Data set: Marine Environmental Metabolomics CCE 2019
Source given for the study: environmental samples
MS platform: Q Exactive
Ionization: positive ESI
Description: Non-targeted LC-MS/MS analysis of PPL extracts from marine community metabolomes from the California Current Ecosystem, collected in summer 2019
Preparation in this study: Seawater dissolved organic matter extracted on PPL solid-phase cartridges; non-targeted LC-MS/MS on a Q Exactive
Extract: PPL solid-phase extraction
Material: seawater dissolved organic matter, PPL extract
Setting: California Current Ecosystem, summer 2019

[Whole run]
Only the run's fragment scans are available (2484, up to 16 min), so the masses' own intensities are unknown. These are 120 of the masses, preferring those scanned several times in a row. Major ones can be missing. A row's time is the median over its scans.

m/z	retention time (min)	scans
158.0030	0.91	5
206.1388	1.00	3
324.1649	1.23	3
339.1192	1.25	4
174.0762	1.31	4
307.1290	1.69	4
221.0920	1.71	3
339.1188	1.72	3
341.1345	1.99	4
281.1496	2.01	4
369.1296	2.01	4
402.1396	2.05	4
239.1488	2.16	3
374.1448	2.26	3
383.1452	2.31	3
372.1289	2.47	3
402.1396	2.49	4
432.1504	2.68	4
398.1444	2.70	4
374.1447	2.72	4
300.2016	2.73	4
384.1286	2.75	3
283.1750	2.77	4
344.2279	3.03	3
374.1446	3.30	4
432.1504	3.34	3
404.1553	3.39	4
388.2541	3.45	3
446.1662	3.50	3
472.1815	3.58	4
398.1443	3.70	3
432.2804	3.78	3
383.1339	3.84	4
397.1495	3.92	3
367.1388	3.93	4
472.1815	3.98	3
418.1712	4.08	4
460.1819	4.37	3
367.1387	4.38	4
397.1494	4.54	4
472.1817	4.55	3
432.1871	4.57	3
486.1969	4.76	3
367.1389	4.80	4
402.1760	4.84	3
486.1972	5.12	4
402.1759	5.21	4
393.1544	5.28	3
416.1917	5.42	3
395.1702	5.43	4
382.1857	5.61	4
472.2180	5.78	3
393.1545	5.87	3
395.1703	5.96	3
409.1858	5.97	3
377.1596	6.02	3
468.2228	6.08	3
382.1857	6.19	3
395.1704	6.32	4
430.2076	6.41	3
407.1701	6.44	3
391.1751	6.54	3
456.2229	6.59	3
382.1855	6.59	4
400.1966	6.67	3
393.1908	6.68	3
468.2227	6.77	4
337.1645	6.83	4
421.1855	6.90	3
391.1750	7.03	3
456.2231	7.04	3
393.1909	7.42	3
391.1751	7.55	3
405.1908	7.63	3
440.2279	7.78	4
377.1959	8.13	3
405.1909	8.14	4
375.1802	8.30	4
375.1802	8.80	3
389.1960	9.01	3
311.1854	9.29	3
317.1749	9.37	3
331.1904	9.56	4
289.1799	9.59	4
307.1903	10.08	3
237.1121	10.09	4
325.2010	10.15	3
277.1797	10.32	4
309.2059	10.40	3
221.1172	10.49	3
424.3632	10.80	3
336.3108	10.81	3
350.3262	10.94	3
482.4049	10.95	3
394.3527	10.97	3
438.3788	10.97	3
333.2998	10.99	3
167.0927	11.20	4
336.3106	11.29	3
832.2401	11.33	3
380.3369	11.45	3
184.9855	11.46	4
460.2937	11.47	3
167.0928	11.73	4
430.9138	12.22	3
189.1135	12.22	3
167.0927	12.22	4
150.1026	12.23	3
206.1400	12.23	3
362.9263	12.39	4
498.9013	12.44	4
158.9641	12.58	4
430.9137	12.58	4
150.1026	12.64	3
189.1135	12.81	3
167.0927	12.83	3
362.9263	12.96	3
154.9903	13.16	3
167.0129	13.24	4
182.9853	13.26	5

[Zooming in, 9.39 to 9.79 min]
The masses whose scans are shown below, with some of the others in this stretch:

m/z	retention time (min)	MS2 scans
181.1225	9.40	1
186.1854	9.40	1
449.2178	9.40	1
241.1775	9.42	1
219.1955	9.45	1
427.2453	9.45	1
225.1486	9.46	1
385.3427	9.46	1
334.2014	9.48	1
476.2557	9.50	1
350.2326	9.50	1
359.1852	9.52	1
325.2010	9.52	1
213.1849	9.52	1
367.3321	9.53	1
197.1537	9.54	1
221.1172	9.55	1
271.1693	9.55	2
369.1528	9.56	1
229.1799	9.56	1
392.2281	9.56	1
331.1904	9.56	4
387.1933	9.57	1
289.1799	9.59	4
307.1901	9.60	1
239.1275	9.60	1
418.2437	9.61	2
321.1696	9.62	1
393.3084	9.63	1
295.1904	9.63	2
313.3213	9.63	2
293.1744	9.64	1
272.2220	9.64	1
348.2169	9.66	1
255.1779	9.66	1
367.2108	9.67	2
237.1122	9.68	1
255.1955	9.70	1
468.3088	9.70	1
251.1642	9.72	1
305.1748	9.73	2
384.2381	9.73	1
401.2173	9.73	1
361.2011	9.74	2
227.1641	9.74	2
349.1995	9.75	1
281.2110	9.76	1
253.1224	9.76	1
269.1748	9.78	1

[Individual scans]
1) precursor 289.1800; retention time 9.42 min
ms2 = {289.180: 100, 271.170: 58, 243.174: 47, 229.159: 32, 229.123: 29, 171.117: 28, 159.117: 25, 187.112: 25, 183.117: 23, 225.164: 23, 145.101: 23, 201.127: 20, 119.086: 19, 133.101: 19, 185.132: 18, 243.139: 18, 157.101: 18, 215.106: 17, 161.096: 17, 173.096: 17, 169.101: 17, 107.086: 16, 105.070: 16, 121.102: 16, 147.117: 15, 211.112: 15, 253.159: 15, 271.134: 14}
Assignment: The ion is C18H25O3+. Confidence 1.00.
Fragment ions:
105.070 C8H9+
107.086 C8H11+
119.086 C9H11+
121.102 C9H13+
133.101 C10H13+
145.101 C11H13+
147.117 C11H15+
157.101 C12H13+
159.117 C12H15+
161.096 C11H13O+
169.101 C13H13+
171.117 C13H15+
183.117 C14H15+
185.132 C14H17+
187.112 C13H15O+
201.127 C14H17O+ (loss of C4H8O2)
211.112 C15H15O+
215.106 C14H15O2+ (loss of C4H10O)
225.164 C17H21+ (loss of CH2O2 + H2O)
229.123 C15H17O2+ (loss of C3H8O)
229.159 C16H21O+ (loss of C2H4O2)
243.139 C16H19O2+ (loss of C2H6O)
243.174 C17H23O+ (loss of CH2O2)
253.159 C18H21O+ (loss of 2 H2O)
271.170 C18H23O2+ (loss of H2O)
289.180 precursor

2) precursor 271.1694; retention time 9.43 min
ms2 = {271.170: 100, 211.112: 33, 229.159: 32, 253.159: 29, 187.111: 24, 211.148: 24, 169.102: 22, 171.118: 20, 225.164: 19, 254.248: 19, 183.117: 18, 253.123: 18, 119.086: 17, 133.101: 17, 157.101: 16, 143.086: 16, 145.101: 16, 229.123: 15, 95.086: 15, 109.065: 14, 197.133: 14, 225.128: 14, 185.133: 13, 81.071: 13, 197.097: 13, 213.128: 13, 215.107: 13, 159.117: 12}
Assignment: The ion is C18H23O2+. Confidence 1.00.
Fragment ions:
81.071 C6H9+
95.086 C7H11+
109.065 C7H9O+
119.086 C9H11+
133.101 C10H13+
143.086 C11H11+
145.101 C11H13+
157.101 C12H13+
159.117 C12H15+
169.102 C13H13+
171.118 C13H15+
183.117 C14H15+ (loss of C4H8O2)
185.133 C14H17+ (loss of C4H6O2)
197.097 C14H13O+ (loss of C4H10O)
197.133 C15H17+ (loss of C3H6O2)
211.112 C15H15O+ (loss of C3H8O)
211.148 C16H19+ (loss of C2H4O2)
213.128 C15H17O+ (loss of C3H6O)
215.107 C14H15O2+ (loss of C4H8)
225.128 C16H17O+ (loss of C2H6O)
225.164 C17H21+ (loss of CH2O2)
229.123 C15H17O2+ (loss of C3H6)
229.159 C16H21O+ (loss of C2H2O)
253.159 C18H21O+ (loss of H2O)
271.170 precursor

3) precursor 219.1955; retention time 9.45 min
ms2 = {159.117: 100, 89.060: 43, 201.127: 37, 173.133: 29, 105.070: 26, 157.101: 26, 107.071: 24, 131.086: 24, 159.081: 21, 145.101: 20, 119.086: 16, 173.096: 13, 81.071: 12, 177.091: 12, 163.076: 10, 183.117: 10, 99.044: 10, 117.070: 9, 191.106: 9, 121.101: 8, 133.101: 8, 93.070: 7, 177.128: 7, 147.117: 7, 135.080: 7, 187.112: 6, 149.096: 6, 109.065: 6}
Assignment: The ion is C12H27O3+. This scan alone may not settle the call. Some main peaks are unassigned, so the spectrum may be mixed.

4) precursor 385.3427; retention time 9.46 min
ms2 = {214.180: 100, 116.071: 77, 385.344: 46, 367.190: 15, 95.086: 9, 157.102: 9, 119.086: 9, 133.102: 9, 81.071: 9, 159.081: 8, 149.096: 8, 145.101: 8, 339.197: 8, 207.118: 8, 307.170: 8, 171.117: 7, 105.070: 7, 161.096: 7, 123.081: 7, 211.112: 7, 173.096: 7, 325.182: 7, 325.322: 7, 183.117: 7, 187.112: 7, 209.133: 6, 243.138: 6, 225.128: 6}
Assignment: C22H45N2O3+; most likely C22H44N2O3 as [M+H]+. No structure assigned. This scan alone may not settle the call. Confidence 0.71.
Fragment ions:
81.071 C6H9+
95.086 C7H11+
105.070 C8H9+
116.071 C5H10NO2+
119.086 C9H11+
123.081 C8H11O+
133.102 C10H13+
145.101 C11H13+
149.096 C10H13O+
157.102 C12H13+
159.081 C11H11O+
161.096 C11H13O+
171.117 C13H15+
183.117 C14H15+
187.112 C13H15O+
214.180 C12H24NO2+
325.322 C20H41N2O+ (loss of C2H4O2)
385.344 precursor

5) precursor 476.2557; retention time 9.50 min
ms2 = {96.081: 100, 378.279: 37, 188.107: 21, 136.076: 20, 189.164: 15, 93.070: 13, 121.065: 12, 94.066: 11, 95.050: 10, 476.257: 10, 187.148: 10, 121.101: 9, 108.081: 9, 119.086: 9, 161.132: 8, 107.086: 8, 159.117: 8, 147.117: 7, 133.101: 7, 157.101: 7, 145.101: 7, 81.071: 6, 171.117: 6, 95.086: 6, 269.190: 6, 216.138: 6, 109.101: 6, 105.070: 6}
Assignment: Precursor loses H3PO4 to 378.279. Small ions: 171.117 C13H15+, 161.132 C12H17+, 159.117 C12H15+, 157.101 C12H13+, 147.117 C11H15+, 145.101 C11H13+, 136.076 C8H10NO+, 133.101 C10H13+, 121.101 C9H13+, 121.065 C8H9O+, 119.086 C9H11+, 109.101 C8H13+, 108.081 C7H10N+, 107.086 C8H11+, 105.070 C8H9+, 96.081 C6H10N+, 95.086 C7H11+, 95.050 C6H7O+, 94.066 C6H8N+, 93.070 C7H9+, 81.071 C6H9+. Ranked ion formulas (unconfirmed): C26H39NO5P+, score 0.30. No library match.

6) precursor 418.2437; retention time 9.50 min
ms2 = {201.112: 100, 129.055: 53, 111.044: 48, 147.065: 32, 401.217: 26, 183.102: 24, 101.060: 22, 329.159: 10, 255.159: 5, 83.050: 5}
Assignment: Formula C20H32O8, ion [M+NH4]+. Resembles (AA-BD)2 cylic (O=C1CCCCC(=O)OCCCCOC(=O)CCCCC(=O)OCCCCO1) but not peak for peak; possibly an isomer.
Fragment ions:
83.050 C5H7O+
101.060 C5H9O2+
111.044 C6H7O2+
129.055 C6H9O3+
147.065 C6H11O4+
183.102 C10H15O3+
201.112 C10H17O4+
255.159 C14H23O4+
401.217 C20H33O8+ (loss of NH3)

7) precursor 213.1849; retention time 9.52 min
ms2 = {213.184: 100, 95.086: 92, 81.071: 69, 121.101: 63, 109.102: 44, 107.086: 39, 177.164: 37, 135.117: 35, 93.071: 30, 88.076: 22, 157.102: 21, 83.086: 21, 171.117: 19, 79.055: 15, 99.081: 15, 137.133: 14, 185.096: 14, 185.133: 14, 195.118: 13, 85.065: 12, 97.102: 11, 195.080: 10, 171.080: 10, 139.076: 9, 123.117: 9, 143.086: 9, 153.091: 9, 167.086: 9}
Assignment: C13H25O2+; most likely C13H24O2 as [M+H]+. No structure assigned. Confidence 0.89.
Fragment ions:
79.055 C6H7+
81.071 C6H9+
83.086 C6H11+
85.065 C5H9O+
93.071 C7H9+
95.086 C7H11+
97.102 C7H13+
99.081 C6H11O+
107.086 C8H11+
109.102 C8H13+
123.117 C9H15+ (loss of C4H10O2)
135.117 C10H15+
137.133 C10H17+ (loss of C3H8O2)
177.164 C13H21+ (loss of 2 H2O)
213.184 precursor

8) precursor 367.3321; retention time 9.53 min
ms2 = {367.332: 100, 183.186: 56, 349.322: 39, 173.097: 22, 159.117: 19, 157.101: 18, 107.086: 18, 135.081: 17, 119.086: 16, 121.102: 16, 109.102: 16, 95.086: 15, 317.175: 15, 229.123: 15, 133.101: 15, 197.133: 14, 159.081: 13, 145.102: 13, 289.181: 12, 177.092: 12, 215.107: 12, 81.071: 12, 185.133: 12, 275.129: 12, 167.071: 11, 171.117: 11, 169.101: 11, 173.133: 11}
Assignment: The ion is C22H43N2O2+. This scan alone may not settle the call. Confidence 0.96.
Fragment ions:
81.071 C6H9+
95.086 C7H11+
107.086 C8H11+
109.102 C8H13+
119.086 C9H11+
121.102 C9H13+
133.101 C10H13+
135.081 C9H11O+
145.102 C11H13+
157.101 C12H13+
159.081 C11H11O+
159.117 C12H15+
169.101 C13H13+
171.117 C13H15+
173.133 C13H17+
177.092 C11H13O2+
183.186 C11H23N2+
185.133 C14H17+
197.133 C15H17+
349.322 C22H41N2O+ (loss of H2O)
367.332 precursor

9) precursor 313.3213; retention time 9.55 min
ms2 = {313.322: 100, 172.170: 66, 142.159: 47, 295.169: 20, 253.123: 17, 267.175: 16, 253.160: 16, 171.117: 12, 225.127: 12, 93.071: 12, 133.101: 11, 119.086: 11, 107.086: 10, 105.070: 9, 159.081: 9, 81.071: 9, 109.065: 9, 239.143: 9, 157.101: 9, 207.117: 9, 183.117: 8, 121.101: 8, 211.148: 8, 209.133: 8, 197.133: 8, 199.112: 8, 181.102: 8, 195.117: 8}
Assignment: C19H41N2O+; most likely C19H40N2O as [M+H]+. No structure assigned.

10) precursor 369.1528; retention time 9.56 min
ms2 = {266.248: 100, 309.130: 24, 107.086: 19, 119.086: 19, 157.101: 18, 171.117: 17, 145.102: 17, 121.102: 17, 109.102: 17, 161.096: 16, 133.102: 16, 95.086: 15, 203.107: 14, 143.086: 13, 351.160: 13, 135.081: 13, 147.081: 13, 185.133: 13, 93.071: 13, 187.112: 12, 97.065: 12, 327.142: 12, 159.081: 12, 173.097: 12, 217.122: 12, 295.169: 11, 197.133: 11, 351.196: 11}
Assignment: Precursor loses C2H2O to 327.142. Small ions: 171.117 C13H15+, 157.101 C12H13+, 145.102 C11H13+, 143.086 C11H11+, 135.081 C9H11O+, 133.102 C10H13+, 121.102 C9H13+, 119.086 C9H11+, 109.102 C8H13+, 107.086 C8H11+, 97.065 C6H9O+, 95.086 C7H11+, 93.071 C7H9+. No confident formula. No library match.

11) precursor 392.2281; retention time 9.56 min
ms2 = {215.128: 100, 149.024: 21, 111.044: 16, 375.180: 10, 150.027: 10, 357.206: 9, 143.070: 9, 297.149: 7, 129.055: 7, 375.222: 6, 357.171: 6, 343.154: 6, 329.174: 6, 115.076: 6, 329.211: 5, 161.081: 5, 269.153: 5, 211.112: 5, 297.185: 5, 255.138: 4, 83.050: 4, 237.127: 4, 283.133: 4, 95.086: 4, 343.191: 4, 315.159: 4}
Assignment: C18H34NO8+; most likely C18H30O8 as [M+NH4]+. No structure assigned. Confidence 0.96.
Fragment ions:
83.050 C5H7O+
95.086 C7H11+
111.044 C6H7O2+
115.076 C6H11O2+
129.055 C6H9O3+
143.070 C7H11O3+
149.024 C8H5O3+
161.081 C7H13O4+
211.112 C15H15O+
215.128 C11H19O4+

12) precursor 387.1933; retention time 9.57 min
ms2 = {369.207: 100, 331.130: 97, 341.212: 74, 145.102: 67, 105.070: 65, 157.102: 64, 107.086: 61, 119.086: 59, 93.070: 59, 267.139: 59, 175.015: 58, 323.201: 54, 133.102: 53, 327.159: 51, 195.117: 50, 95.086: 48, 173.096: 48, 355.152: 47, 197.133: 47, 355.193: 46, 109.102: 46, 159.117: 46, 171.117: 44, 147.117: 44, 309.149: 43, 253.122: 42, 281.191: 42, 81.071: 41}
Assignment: Tentative composition C21H32KO4+. This scan alone may not settle the call. Confidence 0.85.
Fragment ions:
81.071 C6H9+
93.070 C7H9+
95.086 C7H11+
105.070 C8H9+
107.086 C8H11+
109.102 C8H13+
119.086 C9H11+
133.102 C10H13+
145.102 C11H13+
147.117 C11H15+
157.102 C12H13+
159.117 C12H15+
171.117 C13H15+
175.015 C8H8KO2+
195.117 C15H15+
197.133 C15H17+
253.122 C12H22KO3+
281.191 C20H25O+

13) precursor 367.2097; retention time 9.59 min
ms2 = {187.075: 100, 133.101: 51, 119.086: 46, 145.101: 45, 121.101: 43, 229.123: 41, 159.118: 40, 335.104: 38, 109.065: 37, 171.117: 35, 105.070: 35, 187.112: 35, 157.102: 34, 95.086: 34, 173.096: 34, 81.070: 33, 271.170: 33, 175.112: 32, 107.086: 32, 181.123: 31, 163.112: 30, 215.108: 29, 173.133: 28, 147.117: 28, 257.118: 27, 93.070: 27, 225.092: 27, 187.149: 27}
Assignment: The ion is C20H31O6+. This ion alone may not settle the call. Confidence 0.92.
Fragment ions:
81.070 C6H9+
93.070 C7H9+
95.086 C7H11+
105.070 C8H9+
107.086 C8H11+
109.065 C7H9O+
119.086 C9H11+
121.101 C9H13+
133.101 C10H13+
145.101 C11H13+
147.117 C11H15+
157.102 C12H13+
159.118 C12H15+
163.112 C11H15O+
171.117 C13H15+
173.133 C13H17+
175.112 C12H15O+
181.123 C11H17O2+
187.075 C12H11O2+
187.112 C13H15O+
187.149 C14H19+
271.170 C18H23O2+

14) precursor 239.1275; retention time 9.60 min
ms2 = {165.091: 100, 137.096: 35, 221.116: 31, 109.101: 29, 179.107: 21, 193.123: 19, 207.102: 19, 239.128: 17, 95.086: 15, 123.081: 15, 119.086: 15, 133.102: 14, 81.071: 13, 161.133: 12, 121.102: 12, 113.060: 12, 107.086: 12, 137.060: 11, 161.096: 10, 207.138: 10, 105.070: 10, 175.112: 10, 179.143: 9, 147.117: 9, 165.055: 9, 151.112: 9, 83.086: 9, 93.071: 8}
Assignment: C13H19O4+; most likely C13H18O4 as [M+H]+. No structure assigned. Confidence 0.82.
Fragment ions:
81.071 C6H9+
83.086 C6H11+
93.071 C7H9+
95.086 C7H11+
105.070 C8H9+
107.086 C8H11+
109.101 C8H13+
113.060 C6H9O2+
119.086 C9H11+
121.102 C9H13+
123.081 C8H11O+
133.102 C10H13+
137.060 C8H9O2+
137.096 C9H13O+
147.117 C11H15+ (loss of C2H4O4)
151.112 C10H15O+ (loss of C3H4O3)
161.096 C11H13O+ (loss of C2H6O3)
161.133 C12H17+ (loss of CH2O4)
165.055 C9H9O3+ (loss of C4H10O)
165.091 C10H13O2+ (loss of C3H6O2)
175.112 C12H15O+ (loss of CH2O2 + H2O)
179.107 C11H15O2+ (loss of C2H4O2)
193.123 C12H17O2+ (loss of CH2O2)
207.102 C12H15O3+ (loss of CH4O)
239.128 precursor

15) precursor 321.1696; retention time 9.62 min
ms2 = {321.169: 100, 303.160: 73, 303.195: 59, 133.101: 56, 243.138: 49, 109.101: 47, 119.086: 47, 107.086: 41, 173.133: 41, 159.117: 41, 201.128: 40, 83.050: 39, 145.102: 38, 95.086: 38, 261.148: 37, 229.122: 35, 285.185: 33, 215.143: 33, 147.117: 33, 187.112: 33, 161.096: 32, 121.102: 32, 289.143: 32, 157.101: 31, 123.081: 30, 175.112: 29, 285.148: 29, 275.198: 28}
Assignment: C18H25O5+; most likely C18H24O5 as [M+H]+. No structure assigned. Confidence 0.86.
Fragment ions:
83.050 C5H7O+
95.086 C7H11+
107.086 C8H11+
109.101 C8H13+
119.086 C9H11+
121.102 C9H13+
123.081 C8H11O+
133.101 C10H13+
145.102 C11H13+
147.117 C11H15+
157.101 C12H13+
159.117 C12H15+
161.096 C11H13O+
173.133 C13H17+
175.112 C12H15O+
187.112 C13H15O+
201.128 C14H17O+
215.143 C15H19O+
229.122 C15H17O2+ (loss of C3H8O3)
243.138 C16H19O2+ (loss of C2H6O3)
261.148 C16H21O3+ (loss of C2H4O2)
285.148 C18H21O3+ (loss of 2 H2O)
303.160 C18H23O4+ (loss of H2O)
321.169 precursor

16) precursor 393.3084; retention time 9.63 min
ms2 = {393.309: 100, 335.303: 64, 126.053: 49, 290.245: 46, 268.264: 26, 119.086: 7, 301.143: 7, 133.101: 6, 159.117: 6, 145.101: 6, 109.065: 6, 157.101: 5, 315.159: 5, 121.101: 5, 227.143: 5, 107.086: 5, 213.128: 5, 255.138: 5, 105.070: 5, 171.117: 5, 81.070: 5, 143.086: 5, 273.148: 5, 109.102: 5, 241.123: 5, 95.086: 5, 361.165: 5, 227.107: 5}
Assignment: [M+Na]+ of C21H42N2O3; a weak lead is Myristamidopropyl betaine, CCCCCCCCCCCCCC(=O)NCCC[N+](C)(C)CC(=O)[O-] or something close to it. Confidence 0.64.
Fragment ions:
81.070 C6H9+
95.086 C7H11+
105.070 C8H9+
107.086 C8H11+
109.065 C7H9O+
109.102 C8H13+
119.086 C9H11+
121.101 C9H13+
126.053 C4H9NNaO2+
133.101 C10H13+
143.086 C11H11+
145.101 C11H13+
157.101 C12H13+
159.117 C12H15+
171.117 C13H15+
268.264 C17H34NO+
290.245 C17H33NNaO+
335.303 C19H40N2NaO+ (loss of C2H2O2)
393.309 precursor

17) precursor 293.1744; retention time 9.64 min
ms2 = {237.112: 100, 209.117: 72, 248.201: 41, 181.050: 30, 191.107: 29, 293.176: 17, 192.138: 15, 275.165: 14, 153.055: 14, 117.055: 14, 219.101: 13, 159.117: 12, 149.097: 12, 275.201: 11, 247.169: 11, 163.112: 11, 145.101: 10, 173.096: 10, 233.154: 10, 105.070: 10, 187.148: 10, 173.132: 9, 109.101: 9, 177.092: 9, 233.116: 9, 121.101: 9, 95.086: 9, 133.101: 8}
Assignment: C17H25O4+; most likely C17H24O4 as [M+H]+. No structure assigned. Confidence 0.75.
Fragment ions:
95.086 C7H11+
105.070 C8H9+
109.101 C8H13+
117.055 C5H9O3+
121.101 C9H13+
133.101 C10H13+
145.101 C11H13+
149.097 C10H13O+
153.055 C8H9O3+
159.117 C12H15+
163.112 C11H15O+
173.132 C13H17+
177.092 C11H13O2+
181.050 C9H9O4+
187.148 C14H19+
191.107 C12H15O2+
209.117 C12H17O3+ (loss of C5H8O)
219.101 C13H15O3+ (loss of C4H10O)
233.154 C15H21O2+ (loss of C2H4O2)
237.112 C13H17O4+ (loss of C4H8)
247.169 C16H23O2+ (loss of CH2O2)
275.165 C17H23O3+ (loss of H2O)
293.176 precursor

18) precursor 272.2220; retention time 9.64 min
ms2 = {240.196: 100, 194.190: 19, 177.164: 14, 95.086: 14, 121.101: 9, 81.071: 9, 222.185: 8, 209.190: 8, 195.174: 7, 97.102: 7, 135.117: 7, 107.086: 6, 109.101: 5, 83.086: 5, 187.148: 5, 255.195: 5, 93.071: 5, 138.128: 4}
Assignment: The ion is C15H30NO3+. Confidence 1.00.
Fragment ions:
81.071 C6H9+
83.086 C6H11+
93.071 C7H9+
95.086 C7H11+
97.102 C7H13+
107.086 C8H11+
109.101 C8H13+
121.101 C9H13+
135.117 C10H15+
138.128 C9H16N+
177.164 C13H21+
187.148 C14H19+
194.190 C13H24N+ (loss of C2H6O3)
195.174 C13H23O+ (loss of C2H7NO2)
209.190 C14H25O+ (loss of CH5NO2)
222.185 C14H24NO+
240.196 C14H26NO2+ (loss of CH4O)
255.195 C15H27O3+ (loss of NH3)

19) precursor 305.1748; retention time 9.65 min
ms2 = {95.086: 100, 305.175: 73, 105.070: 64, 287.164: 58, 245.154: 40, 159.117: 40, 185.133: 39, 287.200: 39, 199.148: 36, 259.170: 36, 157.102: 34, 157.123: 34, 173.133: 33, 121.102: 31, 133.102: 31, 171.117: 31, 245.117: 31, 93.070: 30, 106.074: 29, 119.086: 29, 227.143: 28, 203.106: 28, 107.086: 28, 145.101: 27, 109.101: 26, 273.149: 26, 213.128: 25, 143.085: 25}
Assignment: Likely C=C1CCC(C2CC(=O)OC2=O)C(=O)CCC2C1CC2(C)C (C18H24O4, [M+H]+). Confidence 0.75.
Possible structures for C18H24O4 [M+H]+ (probability):
C=C1CCC(C2CC(=O)OC2=O)C(=O)CCC2C1CC2(C)C 75%
C=C1CC23CC1CCC2C1(CC)OC(=O)C(C)C1C3C(=O)O 3%
not listed 22%
Fragment ions:
93.070 C7H9+
95.086 C7H11+
105.070 C8H9+
107.086 C8H11+
109.101 C8H13+
119.086 C9H11+
121.102 C9H13+
133.102 C10H13+
143.085 C11H11+
145.101 C11H13+
157.102 C12H13+
157.123 C9H17O2+
159.117 C12H15+
171.117 C13H15+
173.133 C13H17+
185.133 C14H17+
199.148 C15H19+
203.106 C13H15O2+
213.128 C15H17O+ (loss of C3H8O3)
245.117 C15H17O3+ (loss of C3H8O)
245.154 C16H21O2+ (loss of C2H4O2)
259.170 C17H23O2+ (loss of CH2O2)
273.149 C17H21O3+ (loss of CH4O)
287.164 C18H23O3+ (loss of H2O)
305.175 precursor

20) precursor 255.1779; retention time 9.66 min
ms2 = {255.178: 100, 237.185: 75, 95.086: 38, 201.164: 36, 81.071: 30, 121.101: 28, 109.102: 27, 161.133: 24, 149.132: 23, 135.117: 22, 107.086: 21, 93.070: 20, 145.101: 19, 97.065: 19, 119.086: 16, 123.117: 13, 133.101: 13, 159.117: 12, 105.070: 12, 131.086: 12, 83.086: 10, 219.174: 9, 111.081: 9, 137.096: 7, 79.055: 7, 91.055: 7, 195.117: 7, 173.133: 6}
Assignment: Small ions: 149.132 C11H17+, 135.117 C10H15+, 123.117 C9H15+, 121.101 C9H13+, 111.081 C7H11O+, 109.102 C8H13+, 107.086 C8H11+, 97.065 C6H9O+, 95.086 C7H11+, 93.070 C7H9+, 83.086 C6H11+, 81.071 C6H9+, 79.055 C6H7+. No confident formula. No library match.

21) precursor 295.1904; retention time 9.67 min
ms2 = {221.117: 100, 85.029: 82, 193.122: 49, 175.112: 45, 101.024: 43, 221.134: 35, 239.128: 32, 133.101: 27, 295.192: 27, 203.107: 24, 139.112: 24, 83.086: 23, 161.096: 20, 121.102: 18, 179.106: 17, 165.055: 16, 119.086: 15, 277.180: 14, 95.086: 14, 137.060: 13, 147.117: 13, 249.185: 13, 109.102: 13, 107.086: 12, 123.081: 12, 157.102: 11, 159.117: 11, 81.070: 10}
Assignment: C17H27O4+; most likely C17H26O4 as [M+H]+. No structure assigned. Confidence 0.83.
Fragment ions:
81.070 C6H9+
83.086 C6H11+
85.029 C4H5O2+
95.086 C7H11+
101.024 C4H5O3+
107.086 C8H11+
109.102 C8H13+
119.086 C9H11+
121.102 C9H13+
123.081 C8H11O+
133.101 C10H13+
137.060 C8H9O2+
139.112 C9H15O+
147.117 C11H15+
157.102 C12H13+
159.117 C12H15+
161.096 C11H13O+
165.055 C9H9O3+
175.112 C12H15O+
179.106 C11H15O2+
193.122 C12H17O2+
221.117 C13H17O3+ (loss of C4H10O)
239.128 C13H19O4+ (loss of C4H8)
249.185 C16H25O2+ (loss of CH2O2)
277.180 C17H25O3+ (loss of H2O)
295.192 precursor

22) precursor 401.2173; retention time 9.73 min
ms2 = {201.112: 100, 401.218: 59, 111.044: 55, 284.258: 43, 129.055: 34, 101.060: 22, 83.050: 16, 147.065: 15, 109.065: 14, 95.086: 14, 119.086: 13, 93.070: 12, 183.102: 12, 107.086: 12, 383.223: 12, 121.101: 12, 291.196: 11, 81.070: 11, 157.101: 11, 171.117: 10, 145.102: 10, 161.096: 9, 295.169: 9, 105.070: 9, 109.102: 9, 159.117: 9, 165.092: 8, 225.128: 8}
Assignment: The ion is C20H33O8+. Confidence 0.99.
Fragment ions:
81.070 C6H9+
83.050 C5H7O+
93.070 C7H9+
95.086 C7H11+
101.060 C5H9O2+
105.070 C8H9+
107.086 C8H11+
109.065 C7H9O+
109.102 C8H13+
111.044 C6H7O2+
119.086 C9H11+
121.101 C9H13+
129.055 C6H9O3+
145.102 C11H13+
147.065 C6H11O4+
157.101 C12H13+
159.117 C12H15+
161.096 C11H13O+
165.092 C10H13O2+
171.117 C13H15+
183.102 C10H15O3+
201.112 C10H17O4+
291.196 C18H27O3+
401.218 precursor

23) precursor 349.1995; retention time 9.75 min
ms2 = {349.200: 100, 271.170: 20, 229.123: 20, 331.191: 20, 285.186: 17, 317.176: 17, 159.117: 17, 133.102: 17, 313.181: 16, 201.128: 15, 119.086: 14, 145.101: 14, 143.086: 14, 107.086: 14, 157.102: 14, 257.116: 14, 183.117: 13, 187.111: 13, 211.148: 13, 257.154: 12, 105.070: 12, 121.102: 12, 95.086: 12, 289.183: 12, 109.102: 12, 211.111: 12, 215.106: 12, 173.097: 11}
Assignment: C20H29O5+; most likely C20H28O5 as [M+H]+. No structure assigned. This scan alone may not settle the call. Confidence 0.71.
Fragment ions:
95.086 C7H11+
105.070 C8H9+
107.086 C8H11+
109.102 C8H13+
119.086 C9H11+
121.102 C9H13+
133.102 C10H13+
143.086 C11H11+
145.101 C11H13+
157.102 C12H13+
159.117 C12H15+
183.117 C14H15+
187.111 C13H15O+
201.128 C14H17O+
211.148 C16H19+
229.123 C15H17O2+
257.154 C17H21O2+ (loss of C3H8O3)
271.170 C18H23O2+ (loss of C2H6O3)
285.186 C19H25O2+ (loss of CH2O2 + H2O)
313.181 C20H25O3+ (loss of 2 H2O)
317.176 C19H25O4+ (loss of CH4O)
331.191 C20H27O4+ (loss of H2O)
349.200 precursor

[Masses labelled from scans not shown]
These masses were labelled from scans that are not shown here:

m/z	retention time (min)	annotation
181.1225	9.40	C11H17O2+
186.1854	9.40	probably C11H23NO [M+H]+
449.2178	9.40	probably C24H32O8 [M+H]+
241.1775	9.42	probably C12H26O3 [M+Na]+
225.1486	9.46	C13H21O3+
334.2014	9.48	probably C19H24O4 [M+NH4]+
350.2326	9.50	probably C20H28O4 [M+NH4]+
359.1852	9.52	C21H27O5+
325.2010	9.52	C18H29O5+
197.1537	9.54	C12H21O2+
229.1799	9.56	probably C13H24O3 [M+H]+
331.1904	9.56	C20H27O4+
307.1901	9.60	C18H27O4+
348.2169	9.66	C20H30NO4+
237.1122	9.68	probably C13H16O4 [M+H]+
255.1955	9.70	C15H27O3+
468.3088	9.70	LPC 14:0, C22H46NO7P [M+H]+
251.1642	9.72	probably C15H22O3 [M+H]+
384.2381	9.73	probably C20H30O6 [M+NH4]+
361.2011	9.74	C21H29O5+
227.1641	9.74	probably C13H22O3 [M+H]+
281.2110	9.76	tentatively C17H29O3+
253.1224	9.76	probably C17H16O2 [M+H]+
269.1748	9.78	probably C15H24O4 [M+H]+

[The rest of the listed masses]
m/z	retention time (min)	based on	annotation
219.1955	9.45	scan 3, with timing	probably [M+H]+ of the molecule that gives 241.1775 (C12H26O3)
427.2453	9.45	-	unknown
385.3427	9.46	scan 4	probably C22H44N2O3 [M+H]+
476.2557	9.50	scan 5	unknown
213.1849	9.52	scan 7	probably C13H24O2 [M+H]+
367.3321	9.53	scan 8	probably C22H43N2O2+
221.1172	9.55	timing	probably [M+H-H2O]+ of the molecule that gives 239.1275 (C13H18O4)
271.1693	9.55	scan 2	C18H23O2+
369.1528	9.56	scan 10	unknown
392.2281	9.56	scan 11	probably C18H30O8 [M+NH4]+
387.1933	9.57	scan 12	tentatively C21H32KO4+
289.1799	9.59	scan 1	C18H25O3+
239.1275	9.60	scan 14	probably C13H18O4 [M+H]+
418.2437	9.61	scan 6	tentatively (AA-BD)2 cylic or an isomer, C20H32O8 [M+NH4]+, usually a lab contaminant
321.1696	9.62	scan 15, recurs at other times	probably C18H24O5 [M+H]+ (perhaps background, or a peak's tail)
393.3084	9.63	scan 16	tentatively Myristamidopropyl betaine or an isomer, C21H42N2O3 [M+Na]+, usually a lab contaminant
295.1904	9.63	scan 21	probably C17H26O4 [M+H]+
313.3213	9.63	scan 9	probably C19H40N2O [M+H]+
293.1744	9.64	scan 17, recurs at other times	probably C17H24O4 [M+H]+ (perhaps background, or a peak's tail)
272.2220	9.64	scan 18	C15H30NO3+
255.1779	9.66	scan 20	unknown
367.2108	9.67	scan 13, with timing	probably [M+H]+ of the molecule that gives 384.2381 (C20H30O6)
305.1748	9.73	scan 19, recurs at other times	likely C=C1CCC(C2CC(=O)OC2=O)C(=O)CCC2C1CC2(C)C, C18H24O4 [M+H]+ (perhaps background, or a peak's tail)
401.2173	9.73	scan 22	C20H33O8+
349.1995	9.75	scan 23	probably C20H28O5 [M+H]+

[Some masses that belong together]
- At 9.42 min, 2 masses probably come from one molecule, C12H26O3: 241.1775 [M+Na]+ and 219.1955 [M+H]+.
- At 9.60 min, 2 masses probably come from one molecule, C13H18O4: 239.1275 [M+H]+ and 221.1172 [M+H-H2O]+.
- At 9.73 min, 2 masses probably come from one molecule, C20H30O6: 384.2381 [M+NH4]+ and 367.2108 [M+H]+.